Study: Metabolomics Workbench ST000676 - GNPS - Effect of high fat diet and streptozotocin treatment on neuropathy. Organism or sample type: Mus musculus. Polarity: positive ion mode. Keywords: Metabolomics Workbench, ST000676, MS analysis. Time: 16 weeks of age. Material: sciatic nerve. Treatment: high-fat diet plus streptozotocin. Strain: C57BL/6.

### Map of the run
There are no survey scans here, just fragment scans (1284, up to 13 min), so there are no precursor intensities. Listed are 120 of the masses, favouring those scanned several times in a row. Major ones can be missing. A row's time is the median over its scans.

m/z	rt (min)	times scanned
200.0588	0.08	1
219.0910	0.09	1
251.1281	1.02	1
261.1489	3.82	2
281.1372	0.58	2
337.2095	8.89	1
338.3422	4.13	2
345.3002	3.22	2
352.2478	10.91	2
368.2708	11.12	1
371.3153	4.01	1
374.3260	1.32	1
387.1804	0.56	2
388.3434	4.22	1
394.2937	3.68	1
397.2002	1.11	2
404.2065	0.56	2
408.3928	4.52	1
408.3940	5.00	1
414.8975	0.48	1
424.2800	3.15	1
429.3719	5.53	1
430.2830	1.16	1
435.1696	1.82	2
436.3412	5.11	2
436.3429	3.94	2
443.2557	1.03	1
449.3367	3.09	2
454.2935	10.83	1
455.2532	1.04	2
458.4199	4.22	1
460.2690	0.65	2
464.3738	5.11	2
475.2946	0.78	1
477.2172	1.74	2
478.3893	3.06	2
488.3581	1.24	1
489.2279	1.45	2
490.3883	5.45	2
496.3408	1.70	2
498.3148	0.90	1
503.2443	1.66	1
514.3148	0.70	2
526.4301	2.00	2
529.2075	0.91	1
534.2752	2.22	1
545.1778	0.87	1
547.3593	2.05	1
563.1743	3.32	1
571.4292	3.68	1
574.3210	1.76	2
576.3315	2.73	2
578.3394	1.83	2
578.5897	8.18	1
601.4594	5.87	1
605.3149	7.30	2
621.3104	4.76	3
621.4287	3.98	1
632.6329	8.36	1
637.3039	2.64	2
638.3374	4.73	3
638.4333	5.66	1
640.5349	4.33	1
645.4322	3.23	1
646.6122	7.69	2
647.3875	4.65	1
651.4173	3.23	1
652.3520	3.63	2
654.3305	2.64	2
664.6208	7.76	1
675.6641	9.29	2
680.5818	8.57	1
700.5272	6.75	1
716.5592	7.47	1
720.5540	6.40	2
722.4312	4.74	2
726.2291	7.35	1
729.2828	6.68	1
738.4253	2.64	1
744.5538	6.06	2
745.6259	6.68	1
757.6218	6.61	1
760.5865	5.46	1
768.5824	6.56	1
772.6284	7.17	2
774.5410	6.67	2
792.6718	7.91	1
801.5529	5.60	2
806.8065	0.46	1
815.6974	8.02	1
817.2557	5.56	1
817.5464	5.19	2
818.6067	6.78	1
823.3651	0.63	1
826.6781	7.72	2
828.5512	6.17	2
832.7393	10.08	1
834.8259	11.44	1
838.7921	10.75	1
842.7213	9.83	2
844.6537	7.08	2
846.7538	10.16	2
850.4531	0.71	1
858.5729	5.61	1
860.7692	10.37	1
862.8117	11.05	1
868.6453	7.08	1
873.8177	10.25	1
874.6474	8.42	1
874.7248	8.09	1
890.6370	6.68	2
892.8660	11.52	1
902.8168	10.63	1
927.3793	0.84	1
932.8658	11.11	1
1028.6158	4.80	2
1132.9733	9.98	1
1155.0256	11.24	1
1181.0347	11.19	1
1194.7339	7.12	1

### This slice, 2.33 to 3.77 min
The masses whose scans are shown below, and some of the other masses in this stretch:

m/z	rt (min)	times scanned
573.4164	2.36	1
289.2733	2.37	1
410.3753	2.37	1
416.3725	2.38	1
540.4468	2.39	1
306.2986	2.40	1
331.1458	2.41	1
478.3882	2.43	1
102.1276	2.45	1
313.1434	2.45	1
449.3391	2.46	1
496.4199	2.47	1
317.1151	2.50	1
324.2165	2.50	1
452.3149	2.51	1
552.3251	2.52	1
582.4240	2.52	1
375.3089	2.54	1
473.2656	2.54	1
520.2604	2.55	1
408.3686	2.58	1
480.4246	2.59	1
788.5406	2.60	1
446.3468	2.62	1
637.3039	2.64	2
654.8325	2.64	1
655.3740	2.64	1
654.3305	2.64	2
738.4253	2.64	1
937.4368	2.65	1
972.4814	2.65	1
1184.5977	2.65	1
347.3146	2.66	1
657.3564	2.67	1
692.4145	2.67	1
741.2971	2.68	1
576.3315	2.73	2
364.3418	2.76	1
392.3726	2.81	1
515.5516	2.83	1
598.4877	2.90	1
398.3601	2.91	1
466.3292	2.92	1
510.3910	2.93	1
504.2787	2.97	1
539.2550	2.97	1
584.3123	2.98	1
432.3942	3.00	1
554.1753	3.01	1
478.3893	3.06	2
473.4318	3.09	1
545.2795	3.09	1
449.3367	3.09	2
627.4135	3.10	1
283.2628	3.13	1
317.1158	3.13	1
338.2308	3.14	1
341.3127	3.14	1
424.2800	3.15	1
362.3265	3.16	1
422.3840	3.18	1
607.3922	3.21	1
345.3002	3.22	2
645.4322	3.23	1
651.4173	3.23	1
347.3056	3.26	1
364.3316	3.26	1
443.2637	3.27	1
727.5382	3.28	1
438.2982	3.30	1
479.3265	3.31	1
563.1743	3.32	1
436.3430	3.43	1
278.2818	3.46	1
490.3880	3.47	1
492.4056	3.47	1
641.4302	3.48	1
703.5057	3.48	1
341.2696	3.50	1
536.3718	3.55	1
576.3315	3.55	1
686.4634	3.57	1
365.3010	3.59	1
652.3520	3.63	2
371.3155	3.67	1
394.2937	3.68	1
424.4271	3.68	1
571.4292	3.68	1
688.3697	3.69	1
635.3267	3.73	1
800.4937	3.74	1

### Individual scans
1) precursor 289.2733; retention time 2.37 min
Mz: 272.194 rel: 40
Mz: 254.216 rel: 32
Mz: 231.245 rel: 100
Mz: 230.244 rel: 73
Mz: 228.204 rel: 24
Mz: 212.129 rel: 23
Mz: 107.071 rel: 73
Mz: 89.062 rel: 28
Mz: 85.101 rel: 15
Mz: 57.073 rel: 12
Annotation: Ion formula probably C17H37O3+. This scan alone may not settle the call.

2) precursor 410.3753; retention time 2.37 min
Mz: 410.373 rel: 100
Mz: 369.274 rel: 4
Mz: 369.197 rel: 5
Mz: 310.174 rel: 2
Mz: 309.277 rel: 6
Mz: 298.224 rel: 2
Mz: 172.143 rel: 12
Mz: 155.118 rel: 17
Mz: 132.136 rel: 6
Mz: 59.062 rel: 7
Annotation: By mass alone: 172.143 C8H18N3O+, 155.118 C8H15N2O+.

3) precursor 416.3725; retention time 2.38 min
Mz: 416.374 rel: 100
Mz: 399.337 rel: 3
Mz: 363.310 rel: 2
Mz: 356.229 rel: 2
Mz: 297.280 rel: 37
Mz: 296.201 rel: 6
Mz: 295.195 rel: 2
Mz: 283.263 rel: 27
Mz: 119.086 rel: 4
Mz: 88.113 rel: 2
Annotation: Formula candidates: C24H50NO4+, score 0.48. By mass alone: 119.086 C9H11+.

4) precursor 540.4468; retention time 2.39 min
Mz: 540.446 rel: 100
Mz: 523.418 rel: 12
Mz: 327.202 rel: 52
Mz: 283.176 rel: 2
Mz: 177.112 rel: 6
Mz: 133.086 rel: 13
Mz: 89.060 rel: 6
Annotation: Ion C28H62NO8+, likely [M+NH4]+ of C28H58O8; structure open.
Structure candidates for C28H58O8 [M+NH4]+, most likely first: 0.26 CCCCCCCCCCCCCCOCCOCCOCCOCCOCCOCCOCCO | 0.06 CCCCCCCCCCCCC(C)OCCOCCOCCOCCOCCOCCOCCO (in silico) | 0.68 something else
Peaks: 540.446 C28H62NO8+ (precursor) | 523.418 C28H59O8+ (NH3 lost) | 327.202 C14H31O8+ | 283.176 C12H27O7+

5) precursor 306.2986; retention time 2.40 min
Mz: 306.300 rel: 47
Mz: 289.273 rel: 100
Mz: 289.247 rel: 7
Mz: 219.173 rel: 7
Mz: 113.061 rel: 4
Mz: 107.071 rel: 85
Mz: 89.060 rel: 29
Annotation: Ion C17H40NO3+, likely [M+NH4]+ of C17H36O3; structure open. Likely class: Organooxygen compounds.
Structure candidates for C17H36O3 [M+NH4]+, most likely first: 0.44 2-(2-tridecoxyethoxy)ethanol, CCCCCCCCCCCCCOCCOCCO | 0.03 2-[2-(11-methyldodecoxy)ethoxy]ethanol, CC(C)CCCCCCCCCCOCCOCCO | 0.53 something else
Peaks: 306.300 C17H40NO3+ (precursor) | 289.273 C17H37O3+ (NH3 lost) | 107.071 C4H11O3+

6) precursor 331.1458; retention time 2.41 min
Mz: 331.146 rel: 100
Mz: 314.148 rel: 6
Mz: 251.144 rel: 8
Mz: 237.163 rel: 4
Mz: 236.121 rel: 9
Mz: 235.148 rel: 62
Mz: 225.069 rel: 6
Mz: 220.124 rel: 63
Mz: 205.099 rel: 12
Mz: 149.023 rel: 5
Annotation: Formula candidates: C18H20FN2O3+, score 0.09.

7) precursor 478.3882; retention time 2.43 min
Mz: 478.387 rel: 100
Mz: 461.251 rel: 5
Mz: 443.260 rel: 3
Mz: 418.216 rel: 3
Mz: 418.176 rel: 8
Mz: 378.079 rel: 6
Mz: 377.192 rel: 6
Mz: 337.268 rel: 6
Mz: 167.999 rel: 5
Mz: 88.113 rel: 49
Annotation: Ion formula probably C29H52NO4+. Likely class: Steroids and steroid derivatives.
Peaks: 478.387 C29H52NO4+ (precursor) | 88.113 C5H14N+

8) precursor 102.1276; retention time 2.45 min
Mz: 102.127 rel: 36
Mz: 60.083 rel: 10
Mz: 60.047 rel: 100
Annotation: Ion formula probably C6H16N+. Some main peaks are unassigned, so the spectrum may be mixed.

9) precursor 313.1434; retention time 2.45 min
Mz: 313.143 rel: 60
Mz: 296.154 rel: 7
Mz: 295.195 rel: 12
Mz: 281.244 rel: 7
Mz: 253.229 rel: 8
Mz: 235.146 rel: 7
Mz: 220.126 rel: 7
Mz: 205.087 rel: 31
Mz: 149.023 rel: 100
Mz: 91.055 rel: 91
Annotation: Formula candidates: C19H21O4+, score 0.94. If right, neutral C19H20O4, [M+H]+. If C19H21O4+: fragment formulas: 205.087 C12H13O3+, 149.023 C8H5O3+, 91.055 C7H7+.

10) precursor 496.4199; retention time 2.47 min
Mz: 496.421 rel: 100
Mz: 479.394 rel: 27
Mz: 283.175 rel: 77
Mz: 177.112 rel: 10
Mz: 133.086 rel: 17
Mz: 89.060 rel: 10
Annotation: Ion C26H58NO7+, likely [M+NH4]+ of C26H54O7; structure open. Likely class: Organooxygen compounds.
Peaks: 496.421 C26H58NO7+ (precursor) | 479.394 C26H55O7+ (NH3 lost) | 283.175 C12H27O7+

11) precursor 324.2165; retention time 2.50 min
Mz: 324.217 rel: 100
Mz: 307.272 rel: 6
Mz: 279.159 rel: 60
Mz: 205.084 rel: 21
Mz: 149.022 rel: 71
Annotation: Ion formula C18H30NO4+; adduct and structure open. This scan alone may not settle the call.
Peaks: 324.217 C18H30NO4+ (precursor) | 279.159 C16H23O4+ (C2H7N lost) | 149.022 C8H5O3+

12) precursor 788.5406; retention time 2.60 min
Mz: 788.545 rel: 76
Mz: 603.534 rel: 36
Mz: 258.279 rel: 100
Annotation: phosphatidylserine; PS 36:2; C42H78NO10P; [M+H]+. Only the total of carbons and double bonds is known.
Peaks: 788.545 C42H79NO10P+ (precursor) | 603.534 C39H71O4+ | 258.279 C16H36NO+

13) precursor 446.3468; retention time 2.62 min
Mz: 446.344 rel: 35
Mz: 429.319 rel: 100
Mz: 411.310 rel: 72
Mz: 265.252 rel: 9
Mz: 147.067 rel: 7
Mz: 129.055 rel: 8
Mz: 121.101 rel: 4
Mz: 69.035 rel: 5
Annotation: Ion C24H48NO6+, likely [M+NH4]+ of C24H44O6; structure open. Likely class: Fatty Acyls.
Structure candidates for C24H44O6 [M+NH4]+, most likely first: 0.41 Sorbitan monooleate, CCCCCCCCC=CCCCCCCCC(=O)OCC(O)C1OCC(O)C1O | 0.12 CCCCCCCCC=CCCCCCCCC(=O)OC(CO)C1OCC(O)C1O | 0.47 something else
Peaks: 446.344 C24H48NO6+ (precursor) | 429.319 C24H45O6+ (NH3 lost) | 411.310 C24H43O5+ (H2O + NH3 lost) | 265.252 C18H33O+ | 129.055 C6H9O3+ | 121.101 C9H13+

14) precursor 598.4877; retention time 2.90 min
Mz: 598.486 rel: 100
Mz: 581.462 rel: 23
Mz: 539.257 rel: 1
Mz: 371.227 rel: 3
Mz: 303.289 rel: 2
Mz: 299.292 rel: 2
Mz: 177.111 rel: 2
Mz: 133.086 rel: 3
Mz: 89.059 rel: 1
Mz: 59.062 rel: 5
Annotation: Ion C31H68NO9+, likely [M+NH4]+ of C31H64O9; structure open. Likely class: Organooxygen compounds.
Structure candidates for C31H64O9 [M+NH4]+, most likely first: 0.49 CCCCCCCCCCCCCCCOCCOCCOCCOCCOCCOCCOCCOCCO | 0.05 CC(C)CCCC(C)CCCC(C)CCOCCOCCOCCOCCOCCOCCOCCOCCO | 0.46 something else
Peaks: 598.486 C31H68NO9+ (precursor) | 581.462 C31H65O9+ (NH3 lost) | 371.227 C16H35O9+ | 303.289 C18H39O3+

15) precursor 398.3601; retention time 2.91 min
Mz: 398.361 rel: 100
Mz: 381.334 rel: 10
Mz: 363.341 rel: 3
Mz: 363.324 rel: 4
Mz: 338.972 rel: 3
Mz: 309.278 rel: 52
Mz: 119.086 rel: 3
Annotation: Ion formula C24H48NO3+; adduct and structure open. Likely class: Fatty Acyls.
Structure candidates for C24H48NO3 [M]+, most likely first: 0.11 CCCCCCCCC=CCCCCCCCC(=O)OCC[N+](C)(C)CCO | 0.89 something else
Peaks: 398.361 C24H48NO3+ (precursor) | 381.334 C24H45O3+ (NH3 lost) | 363.324 C24H43O2+ (H2O + NH3 lost) | 309.278 C20H37O2+ (C4H11NO lost) | 119.086 C9H11+

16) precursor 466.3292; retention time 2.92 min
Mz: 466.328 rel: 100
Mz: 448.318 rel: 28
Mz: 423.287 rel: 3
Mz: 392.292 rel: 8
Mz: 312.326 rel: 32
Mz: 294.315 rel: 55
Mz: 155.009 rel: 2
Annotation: Ion C23H49NO6P+, likely [M+H]+ of C23H48NO6P; structure open. Likely class: Glycerophospholipids.
Peaks: 466.328 C23H49NO6P+ (precursor) | 448.318 C23H47NO5P+ (H2O lost) | 423.287 C21H44O6P+ (C2H5N lost) | 392.292 C20H43NO4P+ (C3H6O2 lost) | 312.326 C20H42NO+ | 294.315 C20H40N+

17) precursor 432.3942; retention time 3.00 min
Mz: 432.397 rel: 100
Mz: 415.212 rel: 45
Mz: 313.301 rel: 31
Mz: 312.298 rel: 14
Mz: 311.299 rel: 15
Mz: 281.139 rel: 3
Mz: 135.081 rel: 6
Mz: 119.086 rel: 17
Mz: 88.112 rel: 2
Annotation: By mass alone: 135.081 C9H11O+, 119.086 C9H11+.

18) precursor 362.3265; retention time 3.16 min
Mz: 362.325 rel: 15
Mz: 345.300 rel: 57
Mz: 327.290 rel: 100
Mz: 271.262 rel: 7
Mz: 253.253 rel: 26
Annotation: Probably MG 17:0, C20H40O4, as [M+NH4]+.
Peaks: 362.325 C20H44NO4+ (precursor) | 345.300 C20H41O4+ (NH3 lost) | 327.290 C20H39O3+ (H2O + NH3 lost) | 271.262 C17H35O2+ (C3H9NO2 lost) | 253.253 C17H33O+

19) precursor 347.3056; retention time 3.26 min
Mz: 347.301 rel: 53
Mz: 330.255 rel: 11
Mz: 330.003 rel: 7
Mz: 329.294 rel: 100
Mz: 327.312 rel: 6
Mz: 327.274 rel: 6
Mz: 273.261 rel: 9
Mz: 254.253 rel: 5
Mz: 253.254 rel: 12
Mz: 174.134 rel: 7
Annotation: Formula candidates: C22H39N2O+, score 0.89. If right, neutral C22H38N2O, [M+H]+. Losses from the precursor: H2O to 329.294.

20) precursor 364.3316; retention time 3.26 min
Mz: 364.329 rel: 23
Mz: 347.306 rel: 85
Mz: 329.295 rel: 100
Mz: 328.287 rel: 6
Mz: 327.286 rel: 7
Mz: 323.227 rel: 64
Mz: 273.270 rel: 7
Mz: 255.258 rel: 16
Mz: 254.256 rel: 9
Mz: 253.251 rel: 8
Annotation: Ion formula probably C22H42N3O+. This ion alone may not settle the call.
Peaks: 364.329 C22H42N3O+ (precursor) | 347.306 C22H39N2O+ (NH3 lost) | 329.295 C22H37N2+ (H2O + NH3 lost) | 253.251 C17H33O+

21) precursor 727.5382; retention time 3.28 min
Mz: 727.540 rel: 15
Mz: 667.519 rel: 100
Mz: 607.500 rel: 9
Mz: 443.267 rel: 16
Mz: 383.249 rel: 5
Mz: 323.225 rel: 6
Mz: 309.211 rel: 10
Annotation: Formula candidates: C38H81O8P2+, score 0.11. Losses from the precursor: C2H4O2 to 667.519.

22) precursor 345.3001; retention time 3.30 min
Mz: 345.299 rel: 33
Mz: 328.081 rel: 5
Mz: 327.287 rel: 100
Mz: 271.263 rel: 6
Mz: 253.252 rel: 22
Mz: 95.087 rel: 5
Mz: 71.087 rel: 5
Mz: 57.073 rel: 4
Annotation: Appears at about the same time as scan 18, and the two masses fit one molecule, C20H40O4, as [M+NH4]+ there and [M+H]+ here. Tentatively the lipid MG 17:0 (C20H40O4, [M+H]+).
Peaks: 345.299 C20H41O4+ (precursor) | 327.287 C20H39O3+ (H2O lost) | 271.263 C17H35O2+ (C3H6O2 lost) | 253.252 C17H33O+ (C3H8O3 lost)

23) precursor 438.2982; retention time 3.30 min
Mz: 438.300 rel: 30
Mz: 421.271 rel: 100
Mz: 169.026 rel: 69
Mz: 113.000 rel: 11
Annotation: Formula candidates: C26H41NNaO3+, score 0.11. Losses from the precursor: NH3 to 421.271.

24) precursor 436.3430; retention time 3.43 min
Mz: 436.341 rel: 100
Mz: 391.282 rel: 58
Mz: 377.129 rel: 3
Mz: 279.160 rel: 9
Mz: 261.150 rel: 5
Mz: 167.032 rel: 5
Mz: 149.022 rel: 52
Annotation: Ion formula probably C26H46NO4+. Likely class: Benzene and substituted derivatives. This scan alone may not settle the call.
Structure candidates for C26H42O4 [M+NH4]+, most likely first: 0.28 Diisononyl phthalate, CC(C)CCCCCCOC(=O)c1ccccc1C(=O)OCCCCCCC(C)C | 0.07 Dinonyl phthalate, CCCCCCCCCOC(=O)c1ccccc1C(=O)OCCCCCCCCC | 0.07 2-octadecoxycarbonylbenzoic acid, CCCCCCCCCCCCCCCCCCOC(=O)c1ccccc1C(=O)O | 0.05 Octyl decyl phthalate, CCCCCCCCCCOC(=O)c1ccccc1C(=O)OCCCCCCCC | 0.53 something else
Peaks: 436.341 C26H46NO4+ (precursor) | 391.282 C24H39O4+ (C2H7N lost) | 279.160 C16H23O4+

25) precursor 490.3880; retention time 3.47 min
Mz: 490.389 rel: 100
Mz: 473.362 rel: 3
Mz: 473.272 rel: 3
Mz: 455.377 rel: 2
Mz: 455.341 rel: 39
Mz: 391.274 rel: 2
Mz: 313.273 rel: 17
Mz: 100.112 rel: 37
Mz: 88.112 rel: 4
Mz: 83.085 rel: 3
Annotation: Ion C30H52NO4+, likely [M+H]+ of C30H51NO4; structure open.
Peaks: 490.389 C30H52NO4+ (precursor) | 473.362 C30H49O4+ (NH3 lost) | 313.273 C19H37O3+ | 100.112 C6H14N+ | 88.112 C5H14N+ | 83.085 C6H11+

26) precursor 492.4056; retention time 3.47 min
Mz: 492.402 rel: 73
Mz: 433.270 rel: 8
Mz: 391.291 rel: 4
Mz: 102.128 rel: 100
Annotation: Ion formula probably C30H54NO4+.

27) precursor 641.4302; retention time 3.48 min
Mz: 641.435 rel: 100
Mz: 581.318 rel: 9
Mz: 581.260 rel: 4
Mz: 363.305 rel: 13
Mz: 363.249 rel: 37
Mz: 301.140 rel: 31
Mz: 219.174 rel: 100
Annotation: Formula candidates: C33H61N4O6S+, score 0.11.

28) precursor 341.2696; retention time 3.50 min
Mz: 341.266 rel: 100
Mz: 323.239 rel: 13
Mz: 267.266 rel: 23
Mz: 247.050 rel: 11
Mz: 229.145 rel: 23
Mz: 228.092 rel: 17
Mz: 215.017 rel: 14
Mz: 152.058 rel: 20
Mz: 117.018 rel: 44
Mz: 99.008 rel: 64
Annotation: Ion formula C20H37O4+; adduct and structure open. This scan alone may not settle the call.

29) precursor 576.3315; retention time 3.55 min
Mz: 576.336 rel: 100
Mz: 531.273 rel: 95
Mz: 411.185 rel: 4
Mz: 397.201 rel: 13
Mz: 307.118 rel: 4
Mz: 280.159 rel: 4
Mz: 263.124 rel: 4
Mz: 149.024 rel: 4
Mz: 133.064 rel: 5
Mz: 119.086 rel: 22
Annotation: Losses from the precursor: C2H7N to 531.273. By mass alone: 119.086 C9H11+.

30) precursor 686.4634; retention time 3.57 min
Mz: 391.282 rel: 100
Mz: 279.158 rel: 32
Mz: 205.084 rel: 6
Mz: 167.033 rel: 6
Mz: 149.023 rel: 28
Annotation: Ion formula probably C40H64NO8+. This ion alone may not settle the call.
Peaks: 391.282 C24H39O4+ | 279.158 C16H23O4+ | 167.033 C8H7O4+ | 149.023 C8H5O3+

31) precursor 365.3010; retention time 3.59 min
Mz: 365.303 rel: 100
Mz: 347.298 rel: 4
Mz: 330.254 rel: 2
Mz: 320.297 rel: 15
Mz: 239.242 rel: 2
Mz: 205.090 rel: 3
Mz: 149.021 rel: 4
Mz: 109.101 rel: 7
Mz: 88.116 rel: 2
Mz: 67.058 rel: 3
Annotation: Ion formula probably C21H42NaO3+. This ion alone may not settle the call.

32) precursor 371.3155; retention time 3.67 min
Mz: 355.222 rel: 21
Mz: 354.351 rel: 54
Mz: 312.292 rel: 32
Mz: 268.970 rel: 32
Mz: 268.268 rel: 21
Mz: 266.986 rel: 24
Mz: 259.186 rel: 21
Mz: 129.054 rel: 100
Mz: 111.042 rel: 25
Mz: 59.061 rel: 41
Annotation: By mass alone: 59.061 C2H7N2+.

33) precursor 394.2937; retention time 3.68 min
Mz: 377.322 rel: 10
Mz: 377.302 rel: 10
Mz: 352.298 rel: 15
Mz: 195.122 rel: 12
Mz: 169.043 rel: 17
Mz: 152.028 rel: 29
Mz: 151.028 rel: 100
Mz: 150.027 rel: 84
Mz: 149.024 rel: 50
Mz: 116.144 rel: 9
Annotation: By mass alone: 116.144 C7H18N+.

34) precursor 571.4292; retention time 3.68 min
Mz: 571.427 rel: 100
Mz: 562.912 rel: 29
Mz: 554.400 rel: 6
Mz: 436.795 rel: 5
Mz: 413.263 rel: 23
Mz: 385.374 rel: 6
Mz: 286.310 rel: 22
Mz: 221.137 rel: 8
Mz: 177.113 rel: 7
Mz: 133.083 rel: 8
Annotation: Losses from the precursor: NH3 to 554.400.

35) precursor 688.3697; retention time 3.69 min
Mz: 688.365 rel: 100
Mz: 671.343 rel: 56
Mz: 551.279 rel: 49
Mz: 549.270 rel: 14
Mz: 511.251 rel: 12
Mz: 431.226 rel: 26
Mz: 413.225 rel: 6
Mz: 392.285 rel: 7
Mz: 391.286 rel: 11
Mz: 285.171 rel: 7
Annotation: Losses from the precursor: NH3 to 671.343.

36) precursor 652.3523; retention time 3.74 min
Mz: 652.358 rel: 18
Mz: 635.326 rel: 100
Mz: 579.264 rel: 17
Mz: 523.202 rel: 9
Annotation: Ion formula probably C34H56NO7P2+.
Peaks: 652.358 C34H56NO7P2+ (precursor) | 635.326 C34H53O7P2+ (NH3 lost) | 579.264 C30H45O7P2+ (C4H11N lost) | 523.202 C26H37O7P2+

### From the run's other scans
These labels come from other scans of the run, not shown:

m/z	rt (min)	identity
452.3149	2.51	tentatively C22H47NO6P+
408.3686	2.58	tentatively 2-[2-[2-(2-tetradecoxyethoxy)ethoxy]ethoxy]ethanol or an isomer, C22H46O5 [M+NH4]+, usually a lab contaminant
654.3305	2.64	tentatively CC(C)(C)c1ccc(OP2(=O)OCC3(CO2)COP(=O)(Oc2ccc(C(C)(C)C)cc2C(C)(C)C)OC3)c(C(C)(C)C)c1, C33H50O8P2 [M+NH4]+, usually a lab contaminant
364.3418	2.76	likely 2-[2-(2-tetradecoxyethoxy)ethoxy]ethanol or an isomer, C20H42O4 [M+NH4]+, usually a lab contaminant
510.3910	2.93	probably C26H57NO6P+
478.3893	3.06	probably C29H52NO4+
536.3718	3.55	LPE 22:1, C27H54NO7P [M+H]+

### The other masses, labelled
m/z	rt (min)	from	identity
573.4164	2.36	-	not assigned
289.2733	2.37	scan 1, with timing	probably [M+H]+ of the molecule that gives 306.2986 (C17H36O3)
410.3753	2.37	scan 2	not assigned
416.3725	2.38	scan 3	not assigned
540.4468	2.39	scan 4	probably C28H58O8 [M+NH4]+
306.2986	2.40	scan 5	probably C17H36O3 [M+NH4]+
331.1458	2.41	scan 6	not assigned
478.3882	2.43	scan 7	tentatively C29H52NO4+
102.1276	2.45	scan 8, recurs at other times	tentatively C6H16N+ (the spectrum may be mixed) (perhaps background, or a peak's tail)
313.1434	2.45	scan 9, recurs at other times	not assigned (perhaps background, or a peak's tail)
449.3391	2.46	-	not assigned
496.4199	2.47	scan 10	probably C26H54O7 [M+NH4]+
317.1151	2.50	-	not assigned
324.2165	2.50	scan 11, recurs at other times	probably C18H30NO4+ (perhaps background, or a peak's tail)
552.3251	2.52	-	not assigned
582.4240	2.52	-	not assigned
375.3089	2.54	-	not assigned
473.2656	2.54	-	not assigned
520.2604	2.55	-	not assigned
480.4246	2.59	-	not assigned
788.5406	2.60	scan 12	PS 36:2, C42H78NO10P [M+H]+
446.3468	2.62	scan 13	probably C24H44O6 [M+NH4]+
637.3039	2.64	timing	probably [M+H]+ of the molecule that gives 654.3305 (C33H50O8P2), usually a lab contaminant
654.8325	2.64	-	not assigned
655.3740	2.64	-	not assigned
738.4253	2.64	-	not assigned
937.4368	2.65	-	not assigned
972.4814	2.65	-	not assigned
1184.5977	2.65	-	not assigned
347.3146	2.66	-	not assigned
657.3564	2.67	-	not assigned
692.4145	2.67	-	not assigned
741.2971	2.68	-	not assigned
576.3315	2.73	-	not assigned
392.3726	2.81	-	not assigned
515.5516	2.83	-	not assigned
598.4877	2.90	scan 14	probably C31H64O9 [M+NH4]+
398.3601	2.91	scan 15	C24H48NO3+
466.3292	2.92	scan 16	probably C23H48NO6P [M+H]+
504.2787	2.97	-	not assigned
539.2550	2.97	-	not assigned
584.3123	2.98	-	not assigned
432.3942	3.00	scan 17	not assigned
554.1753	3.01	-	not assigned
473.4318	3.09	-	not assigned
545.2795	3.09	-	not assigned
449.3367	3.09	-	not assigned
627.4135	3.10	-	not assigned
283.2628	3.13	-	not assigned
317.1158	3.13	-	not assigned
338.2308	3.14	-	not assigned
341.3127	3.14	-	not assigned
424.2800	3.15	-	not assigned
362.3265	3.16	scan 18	likely MG 17:0, C20H40O4 [M+NH4]+
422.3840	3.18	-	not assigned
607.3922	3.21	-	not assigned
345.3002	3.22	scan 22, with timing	probably [M+H]+ of the molecule that gives 362.3265 (likely MG 17:0)
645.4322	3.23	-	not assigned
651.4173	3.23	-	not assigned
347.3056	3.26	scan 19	not assigned
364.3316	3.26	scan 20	tentatively C22H42N3O+
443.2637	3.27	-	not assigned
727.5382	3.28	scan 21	not assigned
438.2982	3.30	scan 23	not assigned
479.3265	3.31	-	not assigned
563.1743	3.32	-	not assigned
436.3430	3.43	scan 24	tentatively C26H46NO4+
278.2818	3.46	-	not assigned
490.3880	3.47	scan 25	probably C30H51NO4 [M+H]+
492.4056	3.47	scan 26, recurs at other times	tentatively C30H54NO4+ (perhaps background, or a peak's tail)
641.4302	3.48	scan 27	not assigned
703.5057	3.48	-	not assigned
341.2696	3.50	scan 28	probably C20H37O4+
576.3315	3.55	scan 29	not assigned
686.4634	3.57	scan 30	tentatively C40H64NO8+
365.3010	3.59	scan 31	tentatively C21H42NaO3+
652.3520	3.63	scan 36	tentatively C34H56NO7P2+
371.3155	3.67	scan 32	not assigned
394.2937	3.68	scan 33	not assigned
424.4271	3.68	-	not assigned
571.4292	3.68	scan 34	not assigned
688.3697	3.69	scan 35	not assigned
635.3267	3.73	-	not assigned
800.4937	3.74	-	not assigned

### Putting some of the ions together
- At 2.40 min, 2 masses probably come from one molecule, C17H36O3: 306.2986 [M+NH4]+ and 289.2733 [M+H]+.
- At 2.64 min, 2 masses probably come from one molecule, tentatively CC(C)(C)c1ccc(OP2(=O)OCC3(CO2)COP(=O)(Oc2ccc(C(C)(C)C)cc2C(C)(C)C)OC3)c(C(C)(C)C)c1 (C33H50O8P2), usually a lab contaminant: 654.3305 [M+NH4]+ and 637.3039 [M+H]+.
- At 3.16 min, 2 masses probably come from one molecule, likely MG 17:0 (C20H40O4): 362.3265 [M+NH4]+ and 345.3002 [M+H]+.